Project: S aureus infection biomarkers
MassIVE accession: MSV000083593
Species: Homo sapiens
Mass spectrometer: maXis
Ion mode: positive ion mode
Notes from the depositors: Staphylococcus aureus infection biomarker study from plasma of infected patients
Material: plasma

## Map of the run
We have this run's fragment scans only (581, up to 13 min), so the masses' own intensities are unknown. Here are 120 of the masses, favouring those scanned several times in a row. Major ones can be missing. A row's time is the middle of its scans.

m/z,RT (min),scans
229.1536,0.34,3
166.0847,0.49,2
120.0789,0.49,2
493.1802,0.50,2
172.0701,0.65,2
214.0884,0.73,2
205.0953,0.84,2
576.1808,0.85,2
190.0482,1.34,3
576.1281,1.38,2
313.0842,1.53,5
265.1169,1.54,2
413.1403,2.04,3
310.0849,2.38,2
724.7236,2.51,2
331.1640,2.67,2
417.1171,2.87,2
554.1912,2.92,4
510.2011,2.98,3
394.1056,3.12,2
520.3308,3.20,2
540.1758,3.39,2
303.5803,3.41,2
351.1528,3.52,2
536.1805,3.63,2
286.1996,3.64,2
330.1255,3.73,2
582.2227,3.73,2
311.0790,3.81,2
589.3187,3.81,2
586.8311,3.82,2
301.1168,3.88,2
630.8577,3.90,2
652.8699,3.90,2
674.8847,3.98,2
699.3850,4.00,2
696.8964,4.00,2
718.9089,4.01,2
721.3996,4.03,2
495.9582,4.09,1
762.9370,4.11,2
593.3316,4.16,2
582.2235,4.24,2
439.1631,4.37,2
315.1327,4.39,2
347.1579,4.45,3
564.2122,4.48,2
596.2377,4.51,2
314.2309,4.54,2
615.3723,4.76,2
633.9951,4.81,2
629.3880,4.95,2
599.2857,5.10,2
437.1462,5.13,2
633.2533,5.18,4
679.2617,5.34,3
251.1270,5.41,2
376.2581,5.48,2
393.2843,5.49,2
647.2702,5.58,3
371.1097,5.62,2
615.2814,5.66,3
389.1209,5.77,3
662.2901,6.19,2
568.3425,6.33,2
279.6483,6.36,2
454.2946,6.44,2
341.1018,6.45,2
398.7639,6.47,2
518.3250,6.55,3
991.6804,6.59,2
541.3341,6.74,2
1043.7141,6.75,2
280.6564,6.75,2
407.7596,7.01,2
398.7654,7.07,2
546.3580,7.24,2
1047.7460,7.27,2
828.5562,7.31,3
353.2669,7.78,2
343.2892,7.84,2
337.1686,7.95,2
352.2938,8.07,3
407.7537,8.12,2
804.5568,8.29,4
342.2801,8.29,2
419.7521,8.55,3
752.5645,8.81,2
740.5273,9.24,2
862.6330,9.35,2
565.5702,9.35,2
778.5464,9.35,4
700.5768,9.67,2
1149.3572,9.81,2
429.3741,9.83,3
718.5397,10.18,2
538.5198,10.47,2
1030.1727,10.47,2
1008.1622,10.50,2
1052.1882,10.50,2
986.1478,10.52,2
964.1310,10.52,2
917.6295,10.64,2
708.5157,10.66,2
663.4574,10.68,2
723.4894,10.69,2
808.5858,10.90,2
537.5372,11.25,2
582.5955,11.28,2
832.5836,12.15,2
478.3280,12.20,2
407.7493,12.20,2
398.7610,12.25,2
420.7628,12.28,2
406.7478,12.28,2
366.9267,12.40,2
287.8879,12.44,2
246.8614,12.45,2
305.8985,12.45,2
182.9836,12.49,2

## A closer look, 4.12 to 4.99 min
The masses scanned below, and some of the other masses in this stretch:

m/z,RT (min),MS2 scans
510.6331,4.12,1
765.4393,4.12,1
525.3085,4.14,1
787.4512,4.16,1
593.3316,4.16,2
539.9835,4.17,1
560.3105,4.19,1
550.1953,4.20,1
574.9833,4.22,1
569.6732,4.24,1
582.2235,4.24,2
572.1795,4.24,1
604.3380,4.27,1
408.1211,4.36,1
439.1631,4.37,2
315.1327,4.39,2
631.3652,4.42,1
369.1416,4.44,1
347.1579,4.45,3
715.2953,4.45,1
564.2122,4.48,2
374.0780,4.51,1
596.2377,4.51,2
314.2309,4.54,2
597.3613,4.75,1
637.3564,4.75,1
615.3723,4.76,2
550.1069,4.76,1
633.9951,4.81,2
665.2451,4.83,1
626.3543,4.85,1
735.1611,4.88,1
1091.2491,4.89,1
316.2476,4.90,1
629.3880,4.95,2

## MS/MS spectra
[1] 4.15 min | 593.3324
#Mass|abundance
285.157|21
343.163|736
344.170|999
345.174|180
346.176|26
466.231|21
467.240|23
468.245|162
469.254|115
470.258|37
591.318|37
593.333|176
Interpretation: Ion C33H45N4O6+, likely [M+H]+ of C33H44N4O6; structure open. (p = 0.74). Class: Tetrapyrroles and derivatives.
Chance of each structure for C33H44N4O6 [M+H]+:
  CCC1=C(C)C(Cc2[nH]c(C=C3N=C(CC4NC(=O)C(C)C4CC)C(C)=C3CCC(=O)O)c(CCC(=O)O)c2C)NC1=O (in silico) 0.16
  none of these 0.84
Assigned peaks:
  593.333: C33H45N4O6+ (precursor)
  469.254: C28H37O6+

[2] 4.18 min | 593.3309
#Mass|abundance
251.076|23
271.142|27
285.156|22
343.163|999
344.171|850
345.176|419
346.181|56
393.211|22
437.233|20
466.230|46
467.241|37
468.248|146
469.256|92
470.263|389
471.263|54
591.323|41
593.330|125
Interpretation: Ion C33H45N4O6+, likely [M+H]+ of C33H44N4O6; structure open. (p = 0.88). Class: Tetrapyrroles and derivatives.
Chance of each structure for C33H44N4O6 [M+H]+:
  CCC1=C(C)C(=O)NC1CC1=NC(=Cc2[nH]c(CC3NC(=O)C(CC)C3C)c(C)c2CCC(=O)O)C(CCC(=O)O)=C1C (in silico) 0.12
  CCC=C(C)C(Cc1[nH]c(C=C2N=C(CC3NC(=O)C(C)=C3CC)C(C)=C2CCC(=O)O)c(CCC(=O)O)c1C)NC=O 0.04
  none of these 0.84
Assigned peaks:
  469.256: C28H37O6+

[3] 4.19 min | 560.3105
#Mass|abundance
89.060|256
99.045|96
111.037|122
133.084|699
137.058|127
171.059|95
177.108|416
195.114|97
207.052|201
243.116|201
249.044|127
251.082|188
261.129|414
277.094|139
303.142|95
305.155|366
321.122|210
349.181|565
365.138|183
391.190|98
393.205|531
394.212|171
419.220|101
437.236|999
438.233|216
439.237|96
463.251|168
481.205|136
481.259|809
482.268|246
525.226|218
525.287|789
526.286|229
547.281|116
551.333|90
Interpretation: Ion formula probably C27H46NO11+. Another ion of the same compound would help confirm this. (p = 0.68).
Assigned peaks:
  482.268: C25H40NO8+ (C2H6O3 lost)
  481.259: C22H41O11+ (C5H5N lost)
  463.251: C22H39O10+ (C5H7NO lost)
  438.233: C19H36NO10+
  437.236: C20H37O10+
  391.190: C18H31O9+
  365.138: C15H25O10+
  349.181: C16H29O8+
  303.142: C14H23O7+
  261.129: C12H21O6+
  251.082: C20H11+
  243.116: C19H15+
  195.114: C15H15+
  137.058: C8H9O2+
  133.084: C6H13O3+
  99.045: C5H7O2+
  89.060: C4H9O2+

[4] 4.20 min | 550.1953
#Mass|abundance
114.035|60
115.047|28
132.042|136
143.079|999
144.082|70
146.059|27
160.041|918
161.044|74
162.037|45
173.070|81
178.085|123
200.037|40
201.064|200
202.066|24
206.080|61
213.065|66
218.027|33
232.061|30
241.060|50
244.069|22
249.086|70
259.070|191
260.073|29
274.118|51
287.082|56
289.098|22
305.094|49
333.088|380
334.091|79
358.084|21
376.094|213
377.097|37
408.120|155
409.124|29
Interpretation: Tentatively CCN1CCN(C(=O)NC(C(=O)NC(C(=O)OC)C2NC(C(=O)O)C(C)(C)S2)c2ccccc2)C(=O)C1=O or a related isomer (C24H31N5O8S, [M+H]+). (p = 0.64).
Assigned peaks:
  206.080: C11H12NO3+
  178.085: C10H12NO2+
  173.070: C10H9N2O+
  162.037: C9H8NS+
  160.041: C6H10NO2S+

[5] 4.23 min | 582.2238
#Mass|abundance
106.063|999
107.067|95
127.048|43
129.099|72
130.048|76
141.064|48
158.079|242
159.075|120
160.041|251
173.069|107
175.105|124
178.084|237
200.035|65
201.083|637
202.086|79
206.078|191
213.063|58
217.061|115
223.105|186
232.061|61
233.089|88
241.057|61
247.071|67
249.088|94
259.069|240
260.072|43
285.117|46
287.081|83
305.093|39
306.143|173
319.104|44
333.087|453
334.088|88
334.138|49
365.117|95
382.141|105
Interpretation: Ion formula probably C25H36N5O9S+. (p = 0.69).
Assigned peaks:
  173.069: C10H9N2O+
  160.041: C6H10NO2S+
  159.075: C6H11N2O3+
  141.064: C6H9N2O2+
  130.048: C5H8NO3+
  127.048: C5H7N2O2+
  106.063: C7H8N+

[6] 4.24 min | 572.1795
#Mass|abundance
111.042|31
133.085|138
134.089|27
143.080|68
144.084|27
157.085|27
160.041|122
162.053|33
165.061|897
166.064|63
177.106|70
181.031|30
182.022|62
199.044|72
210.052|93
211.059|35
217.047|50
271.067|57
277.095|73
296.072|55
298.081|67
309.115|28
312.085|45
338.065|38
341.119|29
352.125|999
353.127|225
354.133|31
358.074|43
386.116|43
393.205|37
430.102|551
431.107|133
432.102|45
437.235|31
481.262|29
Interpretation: Comes out with scan 4, and together they fit one molecule, C24H31N5O8S, as [M+H]+ there and [M+Na]+ here. Tentatively CCN1CCN(C(=O)NC(C(=O)NC(C(=O)OC)C2NC(C(=O)O)C(C)(C)S2)c2ccccc2)C(=O)C1=O or a related isomer (C24H31N5O8S, [M+Na]+). (p = 0.55).
Assigned peaks:
  177.106: C7H17N2OS+
  143.080: C6H11N2O2+
  133.085: C6H13O3+

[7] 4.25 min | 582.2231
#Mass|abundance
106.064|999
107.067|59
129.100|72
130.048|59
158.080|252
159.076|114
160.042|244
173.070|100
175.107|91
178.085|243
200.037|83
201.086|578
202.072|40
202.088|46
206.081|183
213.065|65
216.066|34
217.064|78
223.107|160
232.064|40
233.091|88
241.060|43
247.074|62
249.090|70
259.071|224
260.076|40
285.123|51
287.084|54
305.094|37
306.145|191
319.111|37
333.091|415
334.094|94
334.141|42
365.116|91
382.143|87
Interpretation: Ion formula probably C25H36N5O9S+. (p = 0.69).
Assigned peaks:
  233.091: C12H13N2O3+
  223.107: C11H15N2O3+
  206.081: C11H12NO3+
  201.086: C8H13N2O4+
  178.085: C10H12NO2+
  175.107: C7H15N2O3+
  173.070: C10H9N2O+
  160.042: C6H10NO2S+
  159.076: C6H11N2O3+
  158.080: C7H12NO3+
  106.064: C7H8N+

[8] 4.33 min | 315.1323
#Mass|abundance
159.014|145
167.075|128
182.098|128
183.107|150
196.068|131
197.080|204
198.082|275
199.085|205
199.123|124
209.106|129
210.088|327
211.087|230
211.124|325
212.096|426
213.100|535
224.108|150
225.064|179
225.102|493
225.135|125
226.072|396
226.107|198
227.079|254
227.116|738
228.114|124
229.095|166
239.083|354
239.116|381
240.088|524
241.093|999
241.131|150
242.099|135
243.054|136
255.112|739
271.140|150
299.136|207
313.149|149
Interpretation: Ion C17H19N2O4+, likely [M+H]+ of C17H18N2O4; structure open. (p = 0.88).
Assigned peaks:
  271.140: C16H19N2O2+ (CO2 lost)
  255.112: C15H15N2O2+ (C2H4O2 lost)
  241.131: C15H17N2O+ (C2H2O3 lost)
  239.116: C15H15N2O+ (C2H4O3 lost)
  239.083: C14H11N2O2+ (C3H8O2 lost)
  229.095: C13H13N2O2+ (C4H6O2 lost)
  227.116: C14H15N2O+ (C3H4O3 lost)
  227.079: C13H11N2O2+ (C4H8O2 lost)
  225.102: C14H13N2O+ (C3H6O3 lost)
  225.064: C13H9N2O2+ (C4H10O2 lost)
  224.108: C15H14NO+ (C2H5NO3 lost)
  213.100: C13H13N2O+
  211.087: C13H11N2O+
  210.088: C14H12NO+
  209.106: C14H13N2+
  199.123: C13H15N2+
  199.085: C12H11N2O+
  197.080: C10H13O4+

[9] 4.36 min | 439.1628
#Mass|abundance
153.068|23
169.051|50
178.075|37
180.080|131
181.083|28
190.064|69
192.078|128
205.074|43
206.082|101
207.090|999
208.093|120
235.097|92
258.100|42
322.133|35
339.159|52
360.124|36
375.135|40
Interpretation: Tentatively CC(O)CCc1nc(Cl)c(CO)n1Cc1ccc(-c2ccccc2-c2nn[nH]n2)cc1 or a related isomer (C22H23ClN6O2, [M+H]+). (p = 0.52).
Chance of each structure for C22H23ClN6O2 [M+H]+:
  CC(O)CCc1nc(Cl)c(CO)n1Cc1ccc(-c2ccccc2-c2nn[nH]n2)cc1 0.41
  CCCC(O)c1nc(Cl)c(CO)n1Cc1ccc(-c2ccccc2-c2nn[nH]n2)cc1 0.06
  none of these 0.53
Assigned peaks:
  180.080: C13H10N+

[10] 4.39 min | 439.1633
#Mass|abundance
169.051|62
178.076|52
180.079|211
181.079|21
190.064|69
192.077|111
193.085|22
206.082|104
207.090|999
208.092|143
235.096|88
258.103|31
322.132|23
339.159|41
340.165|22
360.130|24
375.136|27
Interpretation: Tentatively CC(O)CCc1nc(Cl)c(CO)n1Cc1ccc(-c2ccccc2-c2nn[nH]n2)cc1 or a related isomer (C22H23ClN6O2, [M+H]+). (p = 0.52).
Chance of each structure for C22H23ClN6O2 [M+H]+:
  CC(O)CCc1nc(Cl)c(CO)n1Cc1ccc(-c2ccccc2-c2nn[nH]n2)cc1 0.41
  CCCC(O)c1nc(Cl)c(CO)n1Cc1ccc(-c2ccccc2-c2nn[nH]n2)cc1 0.06
  none of these 0.53
Assigned peaks:
  190.064: C14H8N+

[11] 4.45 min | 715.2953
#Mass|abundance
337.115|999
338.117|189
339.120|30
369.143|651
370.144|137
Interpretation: Ion C36H44N4NaO10+, likely [2M+Na]+ of C18H22N2O5; structure open. Another ion of the same compound would help confirm this. (p = 0.85)

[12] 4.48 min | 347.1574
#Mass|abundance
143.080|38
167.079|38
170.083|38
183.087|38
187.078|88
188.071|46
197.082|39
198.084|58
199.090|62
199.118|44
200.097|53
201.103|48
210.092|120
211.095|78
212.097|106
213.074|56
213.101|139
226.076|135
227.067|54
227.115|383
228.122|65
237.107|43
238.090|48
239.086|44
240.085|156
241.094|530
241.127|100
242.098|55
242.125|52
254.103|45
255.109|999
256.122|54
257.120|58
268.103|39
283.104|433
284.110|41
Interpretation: Comes out with scan 11, and the two masses fit one molecule, C18H22N2O5, as [2M+Na]+ there and [M+H]+ here. So this ion is probably C18H23N2O5+.
Assigned peaks:
  283.104: C16H15N2O3+
  254.103: C12H16NO5+ (C6H7N lost)
  241.094: C14H13N2O2+
  240.085: C11H14NO5+
  228.122: C11H18NO4+
  227.115: C14H15N2O+
  213.101: C13H13N2O+
  213.074: C10H13O5+
  211.095: C11H15O4+
  210.092: C14H12NO+
  201.103: C12H13N2O+
  188.071: C11H10NO2+

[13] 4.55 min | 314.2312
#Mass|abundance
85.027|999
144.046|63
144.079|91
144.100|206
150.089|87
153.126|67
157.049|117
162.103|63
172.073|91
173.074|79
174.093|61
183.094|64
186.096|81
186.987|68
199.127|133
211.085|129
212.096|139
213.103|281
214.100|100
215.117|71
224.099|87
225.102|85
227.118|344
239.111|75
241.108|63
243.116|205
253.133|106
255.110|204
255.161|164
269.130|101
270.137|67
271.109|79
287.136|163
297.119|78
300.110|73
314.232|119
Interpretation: Ion formula probably C17H32NO4+. This scan alone may not settle the call. Some main peaks are unassigned, so the spectrum may be mixed.

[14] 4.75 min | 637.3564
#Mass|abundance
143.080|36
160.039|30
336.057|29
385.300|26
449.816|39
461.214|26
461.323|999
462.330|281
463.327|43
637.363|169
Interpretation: Ion formula probably C32H54NaO11+. This scan alone may not settle the call. (p = 0.71)

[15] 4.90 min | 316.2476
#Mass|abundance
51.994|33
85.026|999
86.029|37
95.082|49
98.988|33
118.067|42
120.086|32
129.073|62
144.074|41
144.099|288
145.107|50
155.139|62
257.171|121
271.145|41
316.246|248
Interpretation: Ion formula probably C17H34NO4+. This scan alone may not settle the call. (p = 0.81).
Assigned peaks:
  316.246: C17H34NO4+ (precursor)
  257.171: C14H25O4+ (C3H9N lost)
  144.099: C7H14NO2+
  85.026: C4H5O2+

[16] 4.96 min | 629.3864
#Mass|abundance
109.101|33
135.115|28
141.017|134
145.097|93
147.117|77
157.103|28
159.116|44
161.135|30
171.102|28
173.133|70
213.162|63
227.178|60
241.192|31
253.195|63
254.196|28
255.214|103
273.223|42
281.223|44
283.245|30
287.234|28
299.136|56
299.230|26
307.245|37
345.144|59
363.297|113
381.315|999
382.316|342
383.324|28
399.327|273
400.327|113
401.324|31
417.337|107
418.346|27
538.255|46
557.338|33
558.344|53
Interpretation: Ion C33H57O11+, likely [M+H]+ of C33H56O11; structure open. Some main peaks are unassigned, so the spectrum may be mixed.

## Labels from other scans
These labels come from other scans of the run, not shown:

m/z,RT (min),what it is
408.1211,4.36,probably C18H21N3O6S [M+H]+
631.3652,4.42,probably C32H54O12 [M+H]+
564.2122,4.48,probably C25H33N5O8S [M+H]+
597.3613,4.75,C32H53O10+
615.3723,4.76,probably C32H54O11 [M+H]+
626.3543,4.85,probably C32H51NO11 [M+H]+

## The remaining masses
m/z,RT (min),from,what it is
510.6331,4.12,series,"probably an ethoxylated polymer, in a series with steps of C2H4O"
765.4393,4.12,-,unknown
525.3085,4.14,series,"probably an ethoxylated polymer, in a series with steps of C2H4O"
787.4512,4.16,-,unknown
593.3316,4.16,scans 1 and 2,probably C33H44N4O6 [M+H]+
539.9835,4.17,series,"probably an ethoxylated polymer, in a series with steps of C2H4O"
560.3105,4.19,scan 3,tentatively C27H46NO11+
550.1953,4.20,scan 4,"tentatively CCN1CCN(C(=O)NC(C(=O)NC(C(=O)OC)C2NC(C(=O)O)C(C)(C)S2)c2ccccc2)C(=O)C1=O or an isomer, C24H31N5O8S [M+H]+"
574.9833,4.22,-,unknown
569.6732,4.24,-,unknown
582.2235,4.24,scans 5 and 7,tentatively C25H36N5O9S+
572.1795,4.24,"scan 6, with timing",probably [M+Na]+ of the molecule that gives 550.1953 (C24H31N5O8S)
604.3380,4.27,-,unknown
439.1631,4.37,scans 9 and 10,"tentatively CC(O)CCc1nc(Cl)c(CO)n1Cc1ccc(-c2ccccc2-c2nn[nH]n2)cc1 or an isomer, C22H23ClN6O2 [M+H]+"
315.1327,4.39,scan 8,probably C17H18N2O4 [M+H]+
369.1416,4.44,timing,probably [M+Na]+ of the molecule that gives 347.1579 (C18H22N2O5)
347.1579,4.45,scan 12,probably C18H22N2O5 [M+H]+
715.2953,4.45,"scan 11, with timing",probably [2M+Na]+ of the molecule that gives 347.1579 (C18H22N2O5)
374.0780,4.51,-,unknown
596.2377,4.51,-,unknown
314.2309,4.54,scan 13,tentatively C17H32NO4+ (the spectrum may be mixed)
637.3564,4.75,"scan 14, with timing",probably [M+Na]+ of the molecule that gives 615.3723 (C32H54O11)
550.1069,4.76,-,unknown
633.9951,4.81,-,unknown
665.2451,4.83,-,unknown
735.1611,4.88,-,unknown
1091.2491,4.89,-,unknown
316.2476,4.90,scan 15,tentatively C17H34NO4+
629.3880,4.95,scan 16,probably C33H56O11 [M+H]+ (the spectrum may be mixed)

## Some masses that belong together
- At 4.20 min, 2 masses probably come from one molecule, tentatively CCN1CCN(C(=O)NC(C(=O)NC(C(=O)OC)C2NC(C(=O)O)C(C)(C)S2)c2ccccc2)C(=O)C1=O or an isomer (C24H31N5O8S): 550.1953 [M+H]+ and 572.1795 [M+Na]+.
- At 4.45 min, 3 masses probably come from one molecule, C18H22N2O5: 347.1579 [M+H]+, 369.1416 [M+Na]+ and 715.2953 [2M+Na]+.
- At 4.76 min, 2 masses probably come from one molecule, C32H54O11: 615.3723 [M+H]+ and 637.3564 [M+Na]+.